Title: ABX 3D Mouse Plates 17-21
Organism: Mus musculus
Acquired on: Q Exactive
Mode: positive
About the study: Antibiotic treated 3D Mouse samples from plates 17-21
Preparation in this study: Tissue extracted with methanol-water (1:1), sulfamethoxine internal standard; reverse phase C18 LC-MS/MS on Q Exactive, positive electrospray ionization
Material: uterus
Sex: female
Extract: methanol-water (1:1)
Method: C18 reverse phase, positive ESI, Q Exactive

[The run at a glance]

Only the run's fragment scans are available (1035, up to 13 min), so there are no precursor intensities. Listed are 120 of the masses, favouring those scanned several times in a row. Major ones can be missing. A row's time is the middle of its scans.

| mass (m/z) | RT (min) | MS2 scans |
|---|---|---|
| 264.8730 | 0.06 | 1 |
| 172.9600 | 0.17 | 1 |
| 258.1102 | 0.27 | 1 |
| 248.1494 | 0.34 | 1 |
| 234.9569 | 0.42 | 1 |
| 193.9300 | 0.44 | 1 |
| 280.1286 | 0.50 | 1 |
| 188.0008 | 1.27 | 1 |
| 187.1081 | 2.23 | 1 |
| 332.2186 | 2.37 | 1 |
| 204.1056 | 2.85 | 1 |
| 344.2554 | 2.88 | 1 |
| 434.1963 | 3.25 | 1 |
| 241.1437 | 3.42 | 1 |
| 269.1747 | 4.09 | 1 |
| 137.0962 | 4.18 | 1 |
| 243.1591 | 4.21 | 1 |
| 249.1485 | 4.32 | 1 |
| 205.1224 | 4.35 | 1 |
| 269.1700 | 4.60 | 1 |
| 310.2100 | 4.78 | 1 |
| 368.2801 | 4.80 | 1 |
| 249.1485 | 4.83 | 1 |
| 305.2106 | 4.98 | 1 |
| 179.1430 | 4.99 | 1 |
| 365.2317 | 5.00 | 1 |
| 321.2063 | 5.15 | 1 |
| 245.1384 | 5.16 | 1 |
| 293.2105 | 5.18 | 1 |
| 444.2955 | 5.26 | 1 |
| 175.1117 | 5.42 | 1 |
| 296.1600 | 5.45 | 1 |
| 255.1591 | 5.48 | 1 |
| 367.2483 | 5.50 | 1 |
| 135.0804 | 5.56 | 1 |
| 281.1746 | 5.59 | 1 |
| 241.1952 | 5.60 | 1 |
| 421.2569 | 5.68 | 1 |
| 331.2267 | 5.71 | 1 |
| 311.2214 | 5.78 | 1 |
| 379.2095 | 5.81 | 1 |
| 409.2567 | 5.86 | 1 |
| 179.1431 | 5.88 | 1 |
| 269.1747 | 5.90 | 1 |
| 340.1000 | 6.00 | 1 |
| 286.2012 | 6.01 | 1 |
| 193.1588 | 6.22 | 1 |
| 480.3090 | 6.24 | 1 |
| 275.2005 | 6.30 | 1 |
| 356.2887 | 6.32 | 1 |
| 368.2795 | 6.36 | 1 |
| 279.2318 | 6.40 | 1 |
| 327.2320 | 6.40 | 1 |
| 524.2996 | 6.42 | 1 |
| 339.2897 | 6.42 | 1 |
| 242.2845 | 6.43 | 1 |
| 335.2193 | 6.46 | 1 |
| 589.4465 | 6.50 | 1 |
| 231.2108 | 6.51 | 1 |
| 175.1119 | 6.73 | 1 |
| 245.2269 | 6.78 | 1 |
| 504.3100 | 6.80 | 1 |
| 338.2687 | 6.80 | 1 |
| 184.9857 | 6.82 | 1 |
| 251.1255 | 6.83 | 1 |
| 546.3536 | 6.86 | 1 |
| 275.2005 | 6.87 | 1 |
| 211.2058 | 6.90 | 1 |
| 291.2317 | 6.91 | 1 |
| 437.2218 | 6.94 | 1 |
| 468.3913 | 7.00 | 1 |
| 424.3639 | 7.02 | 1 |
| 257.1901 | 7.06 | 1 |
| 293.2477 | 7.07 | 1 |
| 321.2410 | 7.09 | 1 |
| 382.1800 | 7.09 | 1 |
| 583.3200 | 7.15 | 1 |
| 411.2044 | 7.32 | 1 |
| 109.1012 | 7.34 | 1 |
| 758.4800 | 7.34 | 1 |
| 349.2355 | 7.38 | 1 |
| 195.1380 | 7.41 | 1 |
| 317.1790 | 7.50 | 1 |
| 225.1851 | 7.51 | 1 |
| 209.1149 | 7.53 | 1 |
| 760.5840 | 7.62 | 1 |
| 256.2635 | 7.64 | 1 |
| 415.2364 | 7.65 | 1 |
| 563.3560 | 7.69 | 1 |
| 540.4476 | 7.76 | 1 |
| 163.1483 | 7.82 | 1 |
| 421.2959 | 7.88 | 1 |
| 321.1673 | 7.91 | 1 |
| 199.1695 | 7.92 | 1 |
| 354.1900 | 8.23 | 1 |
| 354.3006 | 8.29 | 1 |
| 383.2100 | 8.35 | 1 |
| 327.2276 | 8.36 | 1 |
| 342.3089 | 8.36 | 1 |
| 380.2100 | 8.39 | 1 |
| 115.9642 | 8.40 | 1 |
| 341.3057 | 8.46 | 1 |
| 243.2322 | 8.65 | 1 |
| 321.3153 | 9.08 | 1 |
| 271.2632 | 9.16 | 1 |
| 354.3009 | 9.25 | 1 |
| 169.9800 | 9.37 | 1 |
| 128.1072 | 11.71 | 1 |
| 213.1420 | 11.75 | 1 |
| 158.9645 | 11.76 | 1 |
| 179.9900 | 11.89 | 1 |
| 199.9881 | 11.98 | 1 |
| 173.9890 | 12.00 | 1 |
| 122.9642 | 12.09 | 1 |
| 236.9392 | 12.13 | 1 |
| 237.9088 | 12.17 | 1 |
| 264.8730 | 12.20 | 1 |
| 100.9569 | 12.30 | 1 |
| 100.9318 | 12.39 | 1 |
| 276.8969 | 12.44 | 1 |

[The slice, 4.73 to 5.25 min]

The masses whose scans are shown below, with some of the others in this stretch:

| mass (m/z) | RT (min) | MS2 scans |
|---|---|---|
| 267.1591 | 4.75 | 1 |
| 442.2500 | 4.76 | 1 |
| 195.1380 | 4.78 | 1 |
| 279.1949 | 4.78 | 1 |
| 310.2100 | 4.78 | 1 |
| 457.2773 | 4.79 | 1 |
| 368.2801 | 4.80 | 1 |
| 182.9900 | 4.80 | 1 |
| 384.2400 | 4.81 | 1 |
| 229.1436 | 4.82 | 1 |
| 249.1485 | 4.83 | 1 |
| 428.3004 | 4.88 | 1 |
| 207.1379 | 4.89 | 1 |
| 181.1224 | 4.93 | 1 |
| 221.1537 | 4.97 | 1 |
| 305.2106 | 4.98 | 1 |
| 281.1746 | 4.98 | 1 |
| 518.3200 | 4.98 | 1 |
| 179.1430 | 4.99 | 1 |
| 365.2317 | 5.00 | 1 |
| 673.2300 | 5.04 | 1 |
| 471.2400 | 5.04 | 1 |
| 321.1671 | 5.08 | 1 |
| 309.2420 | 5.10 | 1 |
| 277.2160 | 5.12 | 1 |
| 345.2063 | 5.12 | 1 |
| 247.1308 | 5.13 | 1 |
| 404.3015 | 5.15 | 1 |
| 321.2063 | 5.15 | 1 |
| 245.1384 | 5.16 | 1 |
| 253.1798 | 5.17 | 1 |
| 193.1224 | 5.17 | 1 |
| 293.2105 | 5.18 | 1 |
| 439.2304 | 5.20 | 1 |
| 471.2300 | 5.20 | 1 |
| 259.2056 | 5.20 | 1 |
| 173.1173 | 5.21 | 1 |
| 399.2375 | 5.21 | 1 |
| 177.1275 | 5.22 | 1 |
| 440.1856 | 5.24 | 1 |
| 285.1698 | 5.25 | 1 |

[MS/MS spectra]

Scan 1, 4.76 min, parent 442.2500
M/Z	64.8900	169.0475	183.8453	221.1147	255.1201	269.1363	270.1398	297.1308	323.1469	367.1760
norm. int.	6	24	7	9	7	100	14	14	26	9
Ion formula probably C21H38NaO8+. The selected precursor is its M+1 isotope peak. Confidence 0.53.

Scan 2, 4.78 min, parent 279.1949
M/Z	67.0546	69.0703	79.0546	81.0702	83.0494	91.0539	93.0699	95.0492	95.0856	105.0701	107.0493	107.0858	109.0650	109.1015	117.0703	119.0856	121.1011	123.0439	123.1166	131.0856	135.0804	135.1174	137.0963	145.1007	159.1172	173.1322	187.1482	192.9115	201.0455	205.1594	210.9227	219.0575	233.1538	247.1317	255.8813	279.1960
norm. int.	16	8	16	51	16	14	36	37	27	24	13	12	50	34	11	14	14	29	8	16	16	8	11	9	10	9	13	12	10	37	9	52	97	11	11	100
Ion formula probably C17H27O3+. Another ion of the same compound would help confirm this. Confidence 0.82.

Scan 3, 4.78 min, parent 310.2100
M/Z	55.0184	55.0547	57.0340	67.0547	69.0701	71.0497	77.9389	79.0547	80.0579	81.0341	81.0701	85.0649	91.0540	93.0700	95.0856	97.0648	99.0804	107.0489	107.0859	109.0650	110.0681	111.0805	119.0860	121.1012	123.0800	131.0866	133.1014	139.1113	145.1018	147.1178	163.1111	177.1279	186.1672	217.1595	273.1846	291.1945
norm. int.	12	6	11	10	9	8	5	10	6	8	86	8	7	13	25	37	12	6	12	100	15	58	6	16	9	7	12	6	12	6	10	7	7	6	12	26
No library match. No confident formula. Low-mass fragments fit 111.0805 C7H11O+, 109.0650 C7H9O+, 97.0648 C6H9O+, 95.0856 C7H11+, 81.0701 C6H9+.

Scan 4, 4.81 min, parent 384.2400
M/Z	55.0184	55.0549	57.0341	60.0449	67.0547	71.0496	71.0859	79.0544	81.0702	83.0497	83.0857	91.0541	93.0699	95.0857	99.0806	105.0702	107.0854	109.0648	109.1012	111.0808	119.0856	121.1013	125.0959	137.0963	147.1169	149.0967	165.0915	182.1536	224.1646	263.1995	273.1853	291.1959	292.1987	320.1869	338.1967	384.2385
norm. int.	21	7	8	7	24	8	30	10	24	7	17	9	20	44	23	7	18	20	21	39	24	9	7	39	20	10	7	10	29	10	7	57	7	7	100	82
Fragment formulas: 338.1967 C18H28NO5+, 291.1959 C18H27O3+. Ion formula probably C20H34NO6+. Confidence 0.72.

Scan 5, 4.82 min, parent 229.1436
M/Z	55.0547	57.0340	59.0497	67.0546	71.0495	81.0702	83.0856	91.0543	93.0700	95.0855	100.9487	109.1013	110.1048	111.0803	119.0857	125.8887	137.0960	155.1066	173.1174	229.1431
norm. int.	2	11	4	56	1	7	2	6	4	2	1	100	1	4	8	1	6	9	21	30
C12H21O4+; most likely C12H20O4 as [M+H]+. No structure assigned. Confidence 0.96.

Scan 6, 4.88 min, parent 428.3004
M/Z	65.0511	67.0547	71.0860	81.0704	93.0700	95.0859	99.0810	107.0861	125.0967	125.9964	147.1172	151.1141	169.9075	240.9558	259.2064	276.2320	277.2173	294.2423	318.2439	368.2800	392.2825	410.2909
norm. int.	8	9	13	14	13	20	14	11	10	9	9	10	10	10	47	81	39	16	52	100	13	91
C23H42NO6+; most likely C23H41NO6 as [M+H]+. No structure assigned. Confidence 0.70.

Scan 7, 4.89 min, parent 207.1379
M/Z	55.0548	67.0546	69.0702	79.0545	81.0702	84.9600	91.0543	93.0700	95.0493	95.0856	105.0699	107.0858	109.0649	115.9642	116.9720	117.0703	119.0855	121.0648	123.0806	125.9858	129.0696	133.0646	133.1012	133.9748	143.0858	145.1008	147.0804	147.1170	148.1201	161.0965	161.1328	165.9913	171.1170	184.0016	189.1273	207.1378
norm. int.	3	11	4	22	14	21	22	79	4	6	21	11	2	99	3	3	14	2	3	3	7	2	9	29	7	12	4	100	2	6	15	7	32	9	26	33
Fragments: 171.1170 C13H15+, 147.1170 C11H15+, 93.0700 C7H9+. Composition C13H19O2+; not identified further. Confidence 1.00.

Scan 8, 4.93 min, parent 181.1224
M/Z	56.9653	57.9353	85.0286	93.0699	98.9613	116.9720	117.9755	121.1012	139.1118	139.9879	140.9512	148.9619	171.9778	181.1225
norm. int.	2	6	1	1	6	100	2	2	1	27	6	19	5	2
Composition C11H17O2+; not identified further. Another ion of the same compound would help confirm this. Some main peaks are unassigned, so the spectrum may be mixed.

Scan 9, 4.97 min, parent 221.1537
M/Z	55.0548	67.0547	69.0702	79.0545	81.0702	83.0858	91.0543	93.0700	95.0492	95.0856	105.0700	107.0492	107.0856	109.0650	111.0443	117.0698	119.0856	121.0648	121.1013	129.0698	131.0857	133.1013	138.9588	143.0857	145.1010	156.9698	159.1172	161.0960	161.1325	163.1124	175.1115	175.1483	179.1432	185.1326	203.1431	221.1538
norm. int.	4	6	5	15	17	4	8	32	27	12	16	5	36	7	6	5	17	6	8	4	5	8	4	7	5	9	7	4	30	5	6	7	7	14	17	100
Peaks explained: 203.1431 C14H19O+, 161.1325 C12H17+, 107.0856 C8H11+, 95.0492 C6H7O+, 93.0700 C7H9+, 81.0702 C6H9+. Composition C14H21O2+; not identified further. Confidence 1.00.

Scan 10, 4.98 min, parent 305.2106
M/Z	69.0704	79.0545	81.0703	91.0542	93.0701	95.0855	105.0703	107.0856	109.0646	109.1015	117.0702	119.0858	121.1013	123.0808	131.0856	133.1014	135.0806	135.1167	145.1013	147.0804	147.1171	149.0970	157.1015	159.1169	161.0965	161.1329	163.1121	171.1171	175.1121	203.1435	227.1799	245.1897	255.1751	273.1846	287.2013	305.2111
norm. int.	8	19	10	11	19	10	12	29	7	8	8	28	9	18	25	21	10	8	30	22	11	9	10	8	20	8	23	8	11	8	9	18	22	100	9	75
Assigned ions: 273.1846 C18H25O2+, 145.1013 C11H13+, 107.0856 C8H11+. Composition C19H29O3+; not identified further. Confidence 1.00.

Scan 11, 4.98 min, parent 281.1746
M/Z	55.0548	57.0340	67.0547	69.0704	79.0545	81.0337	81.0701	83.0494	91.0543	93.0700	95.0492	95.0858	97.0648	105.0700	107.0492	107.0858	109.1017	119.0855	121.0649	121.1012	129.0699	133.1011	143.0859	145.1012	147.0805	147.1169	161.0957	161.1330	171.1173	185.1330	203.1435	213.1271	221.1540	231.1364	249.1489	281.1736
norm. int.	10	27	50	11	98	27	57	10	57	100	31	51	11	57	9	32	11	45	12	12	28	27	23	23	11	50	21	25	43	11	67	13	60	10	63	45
Fragment formulas: 249.1489 C15H21O3+, 221.1540 C14H21O2+, 203.1435 C14H19O+, 105.0700 C8H9+, 93.0700 C7H9+, 79.0545 C6H7+. Composition C16H25O4+; not identified further. Confidence 1.00.

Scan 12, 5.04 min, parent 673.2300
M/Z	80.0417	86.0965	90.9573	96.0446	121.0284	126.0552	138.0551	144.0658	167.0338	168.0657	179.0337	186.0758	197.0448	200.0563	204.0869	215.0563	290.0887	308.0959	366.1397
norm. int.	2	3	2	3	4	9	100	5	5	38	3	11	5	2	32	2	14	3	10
Peaks explained: 366.1397 C14H24NO10+, 204.0869 C8H14NO5+, 186.0758 C8H12NO4+, 168.0657 C8H10NO3+, 138.0551 C7H8NO2+, 126.0552 C6H8NO2+. Level 3: related to the [M+H-H2O]+ ion of 6'-SLN, CC(=O)NC1C(O)OC(CO)C(OC2OC(COC3(C(=O)O)CC(O)C(NC(C)=O)C(C(O)C(O)CO)O3)C(O)C(O)C2O)C1O, with +O (+15.9949 Da). Ion formula C25H41N2O19+. Most simply an extra oxygen (hydroxylated or oxidized form), position undetermined.

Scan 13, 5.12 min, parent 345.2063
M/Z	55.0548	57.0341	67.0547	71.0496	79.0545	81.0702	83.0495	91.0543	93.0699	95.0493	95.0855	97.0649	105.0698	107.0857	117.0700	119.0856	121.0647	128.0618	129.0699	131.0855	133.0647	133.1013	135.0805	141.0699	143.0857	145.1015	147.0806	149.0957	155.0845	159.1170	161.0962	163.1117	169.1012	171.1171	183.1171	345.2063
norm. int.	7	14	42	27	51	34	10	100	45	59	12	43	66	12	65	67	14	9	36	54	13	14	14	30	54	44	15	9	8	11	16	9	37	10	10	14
Composition C21H29O4+; not identified further. Confidence 0.99.

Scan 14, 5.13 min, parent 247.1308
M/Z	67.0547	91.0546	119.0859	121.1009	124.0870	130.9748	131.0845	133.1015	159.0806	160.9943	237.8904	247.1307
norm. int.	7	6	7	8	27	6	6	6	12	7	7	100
Ion formula probably C13H20NaO3+. Another ion of the same compound would help confirm this.

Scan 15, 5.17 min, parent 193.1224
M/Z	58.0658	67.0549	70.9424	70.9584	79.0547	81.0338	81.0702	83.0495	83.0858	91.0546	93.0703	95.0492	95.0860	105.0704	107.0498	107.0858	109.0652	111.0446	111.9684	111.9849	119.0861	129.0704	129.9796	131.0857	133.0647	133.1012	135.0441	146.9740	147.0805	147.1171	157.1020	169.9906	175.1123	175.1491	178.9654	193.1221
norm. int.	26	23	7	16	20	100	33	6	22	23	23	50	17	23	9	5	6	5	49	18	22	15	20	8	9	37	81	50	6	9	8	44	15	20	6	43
Fragment formulas: 135.0441 C8H7O2+, 95.0492 C6H7O+, 81.0338 C5H5O+. Composition C12H17O2+; not identified further. Confidence 0.98.

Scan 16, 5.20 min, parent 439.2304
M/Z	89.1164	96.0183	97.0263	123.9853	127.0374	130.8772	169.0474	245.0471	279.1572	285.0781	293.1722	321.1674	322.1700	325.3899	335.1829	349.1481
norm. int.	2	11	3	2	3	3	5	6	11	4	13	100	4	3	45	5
Ion formula probably C21H36NaO8+. Confidence 0.63.

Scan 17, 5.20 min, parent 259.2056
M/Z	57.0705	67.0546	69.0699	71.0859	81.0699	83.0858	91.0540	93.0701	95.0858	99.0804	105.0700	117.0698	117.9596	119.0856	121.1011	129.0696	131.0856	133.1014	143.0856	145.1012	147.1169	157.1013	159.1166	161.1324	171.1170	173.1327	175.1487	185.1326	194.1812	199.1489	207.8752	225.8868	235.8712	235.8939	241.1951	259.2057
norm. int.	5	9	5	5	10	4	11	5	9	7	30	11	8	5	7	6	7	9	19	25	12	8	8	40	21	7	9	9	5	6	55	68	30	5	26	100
Composition C18H27O+; not identified further. Confidence 1.00.

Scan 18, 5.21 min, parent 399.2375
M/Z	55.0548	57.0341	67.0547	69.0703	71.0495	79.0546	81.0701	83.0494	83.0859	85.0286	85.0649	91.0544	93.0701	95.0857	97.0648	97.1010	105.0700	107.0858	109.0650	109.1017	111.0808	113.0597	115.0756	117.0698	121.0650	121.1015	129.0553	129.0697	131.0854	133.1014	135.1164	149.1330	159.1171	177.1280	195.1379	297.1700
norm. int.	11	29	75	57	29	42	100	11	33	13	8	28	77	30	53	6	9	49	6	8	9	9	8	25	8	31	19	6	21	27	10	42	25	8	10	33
Ion formula probably C21H35O7+. Confidence 0.60.

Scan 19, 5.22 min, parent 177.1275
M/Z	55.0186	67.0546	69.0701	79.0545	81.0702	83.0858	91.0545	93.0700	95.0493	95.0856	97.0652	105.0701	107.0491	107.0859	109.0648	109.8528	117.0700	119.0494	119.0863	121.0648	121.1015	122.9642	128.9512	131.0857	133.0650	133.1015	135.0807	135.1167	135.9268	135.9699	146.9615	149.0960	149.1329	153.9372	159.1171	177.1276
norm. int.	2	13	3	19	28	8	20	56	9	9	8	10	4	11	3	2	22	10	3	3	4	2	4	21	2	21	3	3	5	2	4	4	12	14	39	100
Composition C12H17O+; not identified further. Confidence 1.00.

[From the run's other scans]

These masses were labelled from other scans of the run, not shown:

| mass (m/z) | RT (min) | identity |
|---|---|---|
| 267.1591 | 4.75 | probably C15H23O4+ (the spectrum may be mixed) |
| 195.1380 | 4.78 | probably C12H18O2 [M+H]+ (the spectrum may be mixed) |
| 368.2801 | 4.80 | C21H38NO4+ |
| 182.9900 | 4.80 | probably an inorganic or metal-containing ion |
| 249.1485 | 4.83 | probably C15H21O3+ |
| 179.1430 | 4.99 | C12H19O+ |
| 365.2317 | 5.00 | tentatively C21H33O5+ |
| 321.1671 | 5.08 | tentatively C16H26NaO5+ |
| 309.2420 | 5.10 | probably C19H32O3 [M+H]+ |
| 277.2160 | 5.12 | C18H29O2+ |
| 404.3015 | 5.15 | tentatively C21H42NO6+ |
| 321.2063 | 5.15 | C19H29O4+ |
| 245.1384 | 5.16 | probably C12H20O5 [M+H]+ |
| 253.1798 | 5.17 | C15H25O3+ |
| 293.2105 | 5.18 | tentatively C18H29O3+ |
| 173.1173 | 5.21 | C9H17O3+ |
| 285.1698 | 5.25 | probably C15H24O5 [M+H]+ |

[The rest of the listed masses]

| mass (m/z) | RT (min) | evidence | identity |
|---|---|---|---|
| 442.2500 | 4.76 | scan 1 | perhaps an isotope peak of C21H38NaO8+ |
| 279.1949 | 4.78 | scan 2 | tentatively C17H27O3+ |
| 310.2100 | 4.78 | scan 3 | unknown |
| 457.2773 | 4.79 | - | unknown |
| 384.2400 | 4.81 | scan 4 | tentatively C20H34NO6+ |
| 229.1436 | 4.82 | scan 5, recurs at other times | probably C12H20O4 [M+H]+ (perhaps background, or a peak's tail) |
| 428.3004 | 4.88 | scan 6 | probably C23H41NO6 [M+H]+ |
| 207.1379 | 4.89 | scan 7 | C13H19O2+ |
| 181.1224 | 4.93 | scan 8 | probably C11H17O2+ (the spectrum may be mixed) |
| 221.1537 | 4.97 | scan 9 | C14H21O2+ |
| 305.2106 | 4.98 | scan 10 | C19H29O3+ |
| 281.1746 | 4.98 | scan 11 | C16H25O4+ |
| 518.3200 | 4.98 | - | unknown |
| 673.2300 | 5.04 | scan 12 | C25H41N2O19+ |
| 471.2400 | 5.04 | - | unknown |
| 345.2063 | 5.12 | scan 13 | C21H29O4+ |
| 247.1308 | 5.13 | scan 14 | tentatively C13H20NaO3+ |
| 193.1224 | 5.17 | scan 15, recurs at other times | C12H17O2+ (perhaps background, or a peak's tail) |
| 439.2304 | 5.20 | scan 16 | tentatively C21H36NaO8+ |
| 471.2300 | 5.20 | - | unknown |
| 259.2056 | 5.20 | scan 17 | C18H27O+ |
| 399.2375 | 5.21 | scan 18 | tentatively C21H35O7+ |
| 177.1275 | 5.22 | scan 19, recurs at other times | C12H17O+ (perhaps background, or a peak's tail) |
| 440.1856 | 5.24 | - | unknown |